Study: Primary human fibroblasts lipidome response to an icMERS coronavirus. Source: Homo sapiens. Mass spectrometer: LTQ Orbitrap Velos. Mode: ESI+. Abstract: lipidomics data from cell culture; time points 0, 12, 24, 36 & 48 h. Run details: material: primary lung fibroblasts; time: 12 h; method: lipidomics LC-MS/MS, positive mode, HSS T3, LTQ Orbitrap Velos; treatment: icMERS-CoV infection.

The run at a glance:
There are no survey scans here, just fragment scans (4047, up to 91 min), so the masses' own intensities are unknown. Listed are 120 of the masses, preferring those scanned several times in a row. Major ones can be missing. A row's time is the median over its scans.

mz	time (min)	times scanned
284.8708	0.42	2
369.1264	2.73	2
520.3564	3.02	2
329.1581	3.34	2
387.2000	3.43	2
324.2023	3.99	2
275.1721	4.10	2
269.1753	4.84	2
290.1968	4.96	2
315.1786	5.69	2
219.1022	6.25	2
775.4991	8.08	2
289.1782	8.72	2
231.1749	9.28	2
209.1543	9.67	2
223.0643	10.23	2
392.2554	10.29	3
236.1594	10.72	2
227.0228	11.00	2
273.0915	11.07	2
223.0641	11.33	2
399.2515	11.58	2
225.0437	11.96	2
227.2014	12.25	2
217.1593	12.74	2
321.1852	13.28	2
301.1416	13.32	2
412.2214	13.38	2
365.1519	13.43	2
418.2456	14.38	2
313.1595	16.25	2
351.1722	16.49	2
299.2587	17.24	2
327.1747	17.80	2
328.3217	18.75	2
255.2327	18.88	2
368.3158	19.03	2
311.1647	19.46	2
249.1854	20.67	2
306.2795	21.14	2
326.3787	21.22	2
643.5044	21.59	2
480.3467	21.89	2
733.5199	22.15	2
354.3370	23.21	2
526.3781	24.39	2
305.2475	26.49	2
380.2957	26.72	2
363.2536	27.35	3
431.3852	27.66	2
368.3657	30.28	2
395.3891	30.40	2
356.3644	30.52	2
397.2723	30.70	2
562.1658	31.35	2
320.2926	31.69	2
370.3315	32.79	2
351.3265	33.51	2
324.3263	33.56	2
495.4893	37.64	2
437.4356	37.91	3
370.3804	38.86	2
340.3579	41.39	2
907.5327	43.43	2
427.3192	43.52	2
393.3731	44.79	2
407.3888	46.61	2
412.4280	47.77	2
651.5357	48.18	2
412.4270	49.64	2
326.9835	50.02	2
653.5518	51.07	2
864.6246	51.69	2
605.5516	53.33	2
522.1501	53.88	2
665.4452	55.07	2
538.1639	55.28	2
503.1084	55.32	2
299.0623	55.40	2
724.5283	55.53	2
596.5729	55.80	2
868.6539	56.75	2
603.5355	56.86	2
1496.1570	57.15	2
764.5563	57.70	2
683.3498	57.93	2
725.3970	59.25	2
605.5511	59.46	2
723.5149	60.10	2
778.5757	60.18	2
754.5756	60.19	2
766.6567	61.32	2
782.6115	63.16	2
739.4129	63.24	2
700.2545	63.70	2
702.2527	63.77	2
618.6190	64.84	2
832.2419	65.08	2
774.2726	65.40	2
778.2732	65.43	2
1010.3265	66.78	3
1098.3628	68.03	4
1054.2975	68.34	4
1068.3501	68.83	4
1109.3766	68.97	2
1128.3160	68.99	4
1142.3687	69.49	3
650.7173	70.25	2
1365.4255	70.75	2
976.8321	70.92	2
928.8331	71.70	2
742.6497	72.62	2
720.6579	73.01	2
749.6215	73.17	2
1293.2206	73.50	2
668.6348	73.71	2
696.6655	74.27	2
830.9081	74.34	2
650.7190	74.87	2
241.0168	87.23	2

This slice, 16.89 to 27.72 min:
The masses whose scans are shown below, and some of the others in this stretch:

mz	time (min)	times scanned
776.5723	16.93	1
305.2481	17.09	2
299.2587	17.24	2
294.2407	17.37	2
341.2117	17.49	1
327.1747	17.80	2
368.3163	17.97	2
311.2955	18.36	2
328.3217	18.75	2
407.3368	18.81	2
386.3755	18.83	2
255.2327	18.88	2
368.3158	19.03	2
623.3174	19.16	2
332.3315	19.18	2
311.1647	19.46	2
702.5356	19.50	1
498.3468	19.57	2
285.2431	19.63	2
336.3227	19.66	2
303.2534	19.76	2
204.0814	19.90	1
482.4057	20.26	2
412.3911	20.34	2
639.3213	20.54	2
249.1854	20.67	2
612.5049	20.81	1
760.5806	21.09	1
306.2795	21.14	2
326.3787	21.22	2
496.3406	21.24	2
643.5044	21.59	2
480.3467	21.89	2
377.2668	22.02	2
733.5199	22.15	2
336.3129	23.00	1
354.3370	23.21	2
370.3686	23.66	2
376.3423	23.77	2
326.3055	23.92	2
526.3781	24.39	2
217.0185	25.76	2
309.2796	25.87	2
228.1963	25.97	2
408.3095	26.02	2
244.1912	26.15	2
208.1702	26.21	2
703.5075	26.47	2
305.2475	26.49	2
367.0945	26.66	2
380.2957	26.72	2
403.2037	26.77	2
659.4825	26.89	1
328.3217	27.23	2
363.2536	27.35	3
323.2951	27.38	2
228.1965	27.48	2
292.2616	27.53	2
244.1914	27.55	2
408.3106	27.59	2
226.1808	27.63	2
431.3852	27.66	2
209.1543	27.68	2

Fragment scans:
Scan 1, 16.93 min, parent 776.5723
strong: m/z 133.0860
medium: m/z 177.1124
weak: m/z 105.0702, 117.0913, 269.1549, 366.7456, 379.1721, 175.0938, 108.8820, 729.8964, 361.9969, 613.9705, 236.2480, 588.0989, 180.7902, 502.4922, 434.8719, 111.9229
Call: Ion formula probably C38H82NO14+.
Peak formulas, by exact mass: m/z 105.0702 C8H9+; m/z 117.0913 C6H13O2+; m/z 133.0860 C6H13O3+; m/z 177.1124 C8H17O4+; m/z 269.1549 C18H21O2+
Chance of each structure for C38H78O14 [M+NH4]+: CCCCCCCCCCCCOCCOCCOCCOCCOCCOCCOCCOCCOCCOCCOCCOCCOCCO: 17%; other: 83%

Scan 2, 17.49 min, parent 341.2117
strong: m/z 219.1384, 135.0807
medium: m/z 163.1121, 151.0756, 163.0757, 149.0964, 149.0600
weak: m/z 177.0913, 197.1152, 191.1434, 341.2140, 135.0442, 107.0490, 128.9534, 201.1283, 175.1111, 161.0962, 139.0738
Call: Ion formula C22H29O3+; adduct and structure open.
Peak formulas, by exact mass: m/z 107.0490 C7H7O+; m/z 135.0442 C8H7O2+; m/z 135.0807 C9H11O+; m/z 149.0600 C9H9O2+; m/z 149.0964 C10H13O+; m/z 151.0756 C9H11O2+; m/z 161.0962 C11H13O+; m/z 163.0757 C10H11O2+; m/z 163.1121 C11H15O+; m/z 175.1111 C12H15O+; m/z 177.0913 C11H13O2+; m/z 191.1434 C13H19O+; m/z 201.1283 C14H17O+; m/z 219.1384 C14H19O2+; m/z 341.2140 precursor

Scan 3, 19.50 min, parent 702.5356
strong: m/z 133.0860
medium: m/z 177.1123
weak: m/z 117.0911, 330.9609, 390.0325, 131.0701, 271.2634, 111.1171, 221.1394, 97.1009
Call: Ion C35H76NO12+, likely [M+NH4]+ of C35H72O12; structure open.
Peak formulas, by exact mass: m/z 97.1009 C7H13+; m/z 111.1171 C8H15+; m/z 117.0911 C6H13O2+; m/z 131.0701 C6H11O3+; m/z 133.0860 C6H13O3+; m/z 177.1123 C8H17O4+; m/z 221.1394 C10H21O5+; m/z 271.2634 C17H35O2+
Chance of each structure for C35H72O12 [M+NH4]+: CCCCCCCCCCCCCOCCOCCOCCOCCOCCOCCOCCOCCOCCOCCOCCO: 20%; CC(C)CCCCCCCCCCOCCOCCOCCOCCOCCOCCOCCOCCOCCOCCOCCO: 11%; other: 69%

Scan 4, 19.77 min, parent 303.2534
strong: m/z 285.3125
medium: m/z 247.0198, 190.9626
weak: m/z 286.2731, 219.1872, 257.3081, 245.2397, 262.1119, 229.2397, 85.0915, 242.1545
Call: Ion formula probably C17H35O4+. Another ion of the same compound would help confirm this. Much of the strong signal is not assigned to this ion.

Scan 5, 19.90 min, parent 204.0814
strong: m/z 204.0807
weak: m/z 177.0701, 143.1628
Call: Ion formula C15H10N+; adduct and structure open. May be an in-source fragment.
Peak formulas, by exact mass: m/z 177.0701 C14H9+ (HCN lost); m/z 204.0807 precursor

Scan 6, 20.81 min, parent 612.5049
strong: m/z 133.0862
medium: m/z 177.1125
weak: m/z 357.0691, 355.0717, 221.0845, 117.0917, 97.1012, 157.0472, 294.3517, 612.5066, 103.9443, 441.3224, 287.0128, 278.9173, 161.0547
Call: Tentatively CCCCCCCCCCCCCCCCOCCOCCOCCOCCOCCOCCOCCOCCO or a related isomer (C32H66O9, [M+NH4]+).
Peak formulas, by exact mass: m/z 97.1012 C7H13+; m/z 117.0917 C6H13O2+; m/z 612.5066 precursor
Chance of each structure for C32H66O9 [M+NH4]+: CCCCCCCCCCCCCCCCOCCOCCOCCOCCOCCOCCOCCOCCO: 30%; other: 70%

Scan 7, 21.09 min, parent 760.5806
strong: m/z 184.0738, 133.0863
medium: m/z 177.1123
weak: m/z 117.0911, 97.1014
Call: By mass alone: 133.0863 C6H13O3+, 117.0911 C6H13O2+. Formula: undetermined. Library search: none.

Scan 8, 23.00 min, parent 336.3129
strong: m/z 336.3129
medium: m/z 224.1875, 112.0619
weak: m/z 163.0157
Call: Ion C19H38N5+, likely [M+H]+ of C19H37N5; structure open.
Peak formulas, by exact mass: m/z 224.1875 C11H22N5+; m/z 336.3129 precursor
Chance of each structure for C19H37N5 [M+H]+: CC(C)(C)CC(C)(C)Nc1ncnc(NC(C)(C)CC(C)(C)C)n1: 49%; 2-N,4-N-bis(2-ethylhexyl)-1,3,5-triazine-2,4-diamine, CCCCC(CC)CNc1ncnc(NCC(CC)CCCC)n1: 6%; CCC(C)(C)C(C)(C)Nc1ncnc(NC(C)(C)C(C)(C)CC)n1: 5%; other: 40%

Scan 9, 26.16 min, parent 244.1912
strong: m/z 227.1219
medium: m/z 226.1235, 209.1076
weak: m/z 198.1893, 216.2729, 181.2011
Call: Ion formula probably C13H26NO3+. A better scan would help confirm this. Much of the strong signal is not assigned to this ion.

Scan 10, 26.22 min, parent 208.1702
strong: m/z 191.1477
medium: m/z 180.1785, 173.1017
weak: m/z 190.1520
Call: Ion formula C13H22NO+; adduct and structure open. A better scan would help confirm this. Much of the strong signal is not assigned to this ion.

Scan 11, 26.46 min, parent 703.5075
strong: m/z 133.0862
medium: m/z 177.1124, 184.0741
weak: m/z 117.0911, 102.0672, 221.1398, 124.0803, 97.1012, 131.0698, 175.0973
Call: By mass alone: 133.0862 C6H13O3+, 117.0911 C6H13O2+, 97.1012 C7H13+. Formula: undetermined. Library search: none.

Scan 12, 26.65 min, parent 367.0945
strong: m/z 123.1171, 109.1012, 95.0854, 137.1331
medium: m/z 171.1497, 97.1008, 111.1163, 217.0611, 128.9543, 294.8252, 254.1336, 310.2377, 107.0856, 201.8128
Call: By mass alone: 137.1331 C10H17+, 123.1171 C9H15+, 111.1163 C8H15+, 109.1012 C8H13+, 107.0856 C8H11+, 97.1008 C7H13+, 95.0854 C7H11+. Formula: undetermined. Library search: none.

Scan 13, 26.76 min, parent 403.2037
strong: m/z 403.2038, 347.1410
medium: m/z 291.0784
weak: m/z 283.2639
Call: Ion formula probably C23H32O4P+.
Peak formulas, by exact mass: m/z 291.0784 C15H16O4P+; m/z 347.1410 C19H24O4P+ (C4H8 lost); m/z 403.2038 precursor
Chance of each structure for C23H31O4P [M+H]+: Cc1cc2c(c(C(C)(C)C)c1)OP(=O)(O)Oc1c(cc(C)cc1C(C)(C)C)C2: 16%; other: 84%

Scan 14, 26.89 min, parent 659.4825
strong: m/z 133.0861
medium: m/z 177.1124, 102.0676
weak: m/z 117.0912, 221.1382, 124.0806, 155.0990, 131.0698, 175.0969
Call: By mass alone: 133.0861 C6H13O3+, 117.0912 C6H13O2+. Formula: undetermined. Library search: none.

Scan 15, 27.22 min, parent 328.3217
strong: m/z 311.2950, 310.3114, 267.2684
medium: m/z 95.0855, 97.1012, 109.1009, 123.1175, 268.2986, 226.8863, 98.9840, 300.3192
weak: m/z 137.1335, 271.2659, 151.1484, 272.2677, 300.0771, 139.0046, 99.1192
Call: [M+H]+ of C20H41NO2; probably NAE 18:0, CCCCCCCCCCCCCCCCCC(=O)NCCO or a near isomer. Likely class: Organonitrogen compounds.
Peak formulas, by exact mass: m/z 95.0855 C7H11+; m/z 97.1012 C7H13+; m/z 109.1009 C8H13+; m/z 123.1175 C9H15+; m/z 137.1335 C10H17+; m/z 151.1484 C11H19+; m/z 267.2684 C18H35O+ (C2H7NO lost); m/z 310.3114 C20H40NO+ (H2O lost); m/z 311.2950 C20H39O2+ (NH3 lost)
Chance of each structure for C20H41NO2 [M+H]+: NAE 18:0, CCCCCCCCCCCCCCCCCC(=O)NCCO: 30%; other: 70%

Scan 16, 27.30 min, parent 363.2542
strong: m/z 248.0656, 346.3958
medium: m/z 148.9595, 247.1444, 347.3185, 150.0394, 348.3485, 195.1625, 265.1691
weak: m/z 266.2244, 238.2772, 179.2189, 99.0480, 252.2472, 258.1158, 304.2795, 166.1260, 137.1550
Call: Ion formula probably C22H35O4+. A better scan would help confirm this. Much of the strong signal is not assigned to this ion.

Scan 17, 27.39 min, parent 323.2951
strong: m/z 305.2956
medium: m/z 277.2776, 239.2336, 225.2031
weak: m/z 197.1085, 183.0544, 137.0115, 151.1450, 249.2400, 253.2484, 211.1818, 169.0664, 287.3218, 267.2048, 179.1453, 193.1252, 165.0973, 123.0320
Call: Ion formula C21H39O2+; adduct and structure open. A better scan would help confirm this. Much of the strong signal is not assigned to this ion.

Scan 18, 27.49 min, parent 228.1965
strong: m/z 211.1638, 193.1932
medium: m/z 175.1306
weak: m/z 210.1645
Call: Ion formula C13H26NO2+; adduct and structure open. A better scan would help confirm this. Much of the strong signal is not assigned to this ion.

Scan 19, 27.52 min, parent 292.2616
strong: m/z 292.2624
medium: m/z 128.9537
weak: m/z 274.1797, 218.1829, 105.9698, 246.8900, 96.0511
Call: Ion formula probably C17H35NNaO+. Another ion of the same compound would help confirm this.

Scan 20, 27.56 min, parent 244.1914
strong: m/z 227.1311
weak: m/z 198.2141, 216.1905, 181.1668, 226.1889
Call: Ion formula probably C13H26NO3+. Much of the strong signal is not assigned to this ion.

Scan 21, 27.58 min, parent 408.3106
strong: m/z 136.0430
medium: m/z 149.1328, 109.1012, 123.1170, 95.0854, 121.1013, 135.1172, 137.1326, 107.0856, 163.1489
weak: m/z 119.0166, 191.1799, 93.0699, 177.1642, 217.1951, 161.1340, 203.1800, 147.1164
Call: By mass alone: 163.1489 C12H19+, 149.1328 C11H17+, 147.1164 C11H15+, 137.1326 C10H17+, 135.1172 C10H15+, 123.1170 C9H15+, 121.1013 C9H13+, 109.1012 C8H13+, 107.0856 C8H11+, 95.0854 C7H11+, 93.0699 C7H9+. Formula: undetermined. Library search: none.

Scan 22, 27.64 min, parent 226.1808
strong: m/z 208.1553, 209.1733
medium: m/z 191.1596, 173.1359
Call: Ion formula C13H24NO2+; adduct and structure open. A better scan would help confirm this. Much of the strong signal is not assigned to this ion.

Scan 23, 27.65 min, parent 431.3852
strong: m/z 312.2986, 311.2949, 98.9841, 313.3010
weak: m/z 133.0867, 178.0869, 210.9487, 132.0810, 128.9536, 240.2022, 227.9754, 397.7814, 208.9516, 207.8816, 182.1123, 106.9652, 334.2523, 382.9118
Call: By mass alone: 133.0867 C6H13O3+, 132.0810 C9H10N+. Formula: undetermined. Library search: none.

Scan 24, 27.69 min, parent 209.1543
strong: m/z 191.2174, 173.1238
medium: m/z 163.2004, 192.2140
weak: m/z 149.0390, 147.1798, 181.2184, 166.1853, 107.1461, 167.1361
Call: Ion formula C13H21O2+; adduct and structure open. A better scan would help confirm this. Much of the strong signal is not assigned to this ion.

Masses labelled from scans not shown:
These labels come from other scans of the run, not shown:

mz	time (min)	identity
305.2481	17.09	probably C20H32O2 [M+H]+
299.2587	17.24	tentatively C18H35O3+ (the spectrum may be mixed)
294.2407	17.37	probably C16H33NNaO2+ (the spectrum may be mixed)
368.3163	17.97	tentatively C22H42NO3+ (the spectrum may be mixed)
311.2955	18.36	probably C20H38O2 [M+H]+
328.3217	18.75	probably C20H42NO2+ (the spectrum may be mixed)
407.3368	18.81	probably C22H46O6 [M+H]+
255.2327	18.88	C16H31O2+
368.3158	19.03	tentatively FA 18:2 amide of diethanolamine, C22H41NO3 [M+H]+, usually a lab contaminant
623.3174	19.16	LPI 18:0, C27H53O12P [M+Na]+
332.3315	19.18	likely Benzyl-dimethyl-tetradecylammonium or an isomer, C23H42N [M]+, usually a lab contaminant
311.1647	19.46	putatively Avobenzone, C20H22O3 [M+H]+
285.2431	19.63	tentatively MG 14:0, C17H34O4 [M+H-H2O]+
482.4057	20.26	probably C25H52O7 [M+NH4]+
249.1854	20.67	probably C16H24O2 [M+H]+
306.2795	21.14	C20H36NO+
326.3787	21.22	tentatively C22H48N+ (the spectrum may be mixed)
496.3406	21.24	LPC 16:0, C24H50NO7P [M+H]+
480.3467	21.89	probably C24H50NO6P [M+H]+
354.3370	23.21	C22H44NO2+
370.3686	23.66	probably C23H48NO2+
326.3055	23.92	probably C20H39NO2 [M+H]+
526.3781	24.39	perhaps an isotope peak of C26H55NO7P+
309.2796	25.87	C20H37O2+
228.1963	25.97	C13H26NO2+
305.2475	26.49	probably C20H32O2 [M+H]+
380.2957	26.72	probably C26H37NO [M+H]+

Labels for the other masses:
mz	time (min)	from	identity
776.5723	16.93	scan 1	tentatively C38H82NO14+
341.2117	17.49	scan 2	C22H29O3+
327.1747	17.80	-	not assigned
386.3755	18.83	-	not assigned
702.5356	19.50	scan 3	probably C35H72O12 [M+NH4]+
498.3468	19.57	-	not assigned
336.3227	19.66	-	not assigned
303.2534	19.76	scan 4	tentatively C17H35O4+ (the spectrum may be mixed)
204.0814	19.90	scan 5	probably C15H10N+
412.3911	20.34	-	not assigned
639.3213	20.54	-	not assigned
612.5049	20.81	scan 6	tentatively CCCCCCCCCCCCCCCCOCCOCCOCCOCCOCCOCCOCCOCCO or an isomer, C32H66O9 [M+NH4]+, usually a lab contaminant
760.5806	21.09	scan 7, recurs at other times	not assigned (perhaps background, or a peak's tail)
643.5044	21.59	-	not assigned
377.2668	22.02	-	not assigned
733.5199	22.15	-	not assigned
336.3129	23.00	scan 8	probably C19H37N5 [M+H]+
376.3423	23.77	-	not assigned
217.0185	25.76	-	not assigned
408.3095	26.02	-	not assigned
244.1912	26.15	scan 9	tentatively C13H26NO3+ (the spectrum may be mixed)
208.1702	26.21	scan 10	probably C13H22NO+ (the spectrum may be mixed)
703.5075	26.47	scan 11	not assigned
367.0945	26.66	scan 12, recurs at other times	not assigned (perhaps background, or a peak's tail)
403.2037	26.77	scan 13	tentatively C23H32O4P+
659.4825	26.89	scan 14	not assigned
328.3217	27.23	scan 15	likely NAE 18:0 or an isomer, C20H41NO2 [M+H]+
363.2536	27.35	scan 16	tentatively C22H35O4+ (the spectrum may be mixed)
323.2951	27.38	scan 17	probably C21H39O2+ (the spectrum may be mixed)
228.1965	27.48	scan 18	probably C13H26NO2+ (the spectrum may be mixed)
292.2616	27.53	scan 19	tentatively C17H35NNaO+
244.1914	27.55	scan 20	tentatively C13H26NO3+ (the spectrum may be mixed)
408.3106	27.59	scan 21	not assigned
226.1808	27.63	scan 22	probably C13H24NO2+ (the spectrum may be mixed)
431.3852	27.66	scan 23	not assigned
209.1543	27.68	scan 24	probably C13H21O2+ (the spectrum may be mixed)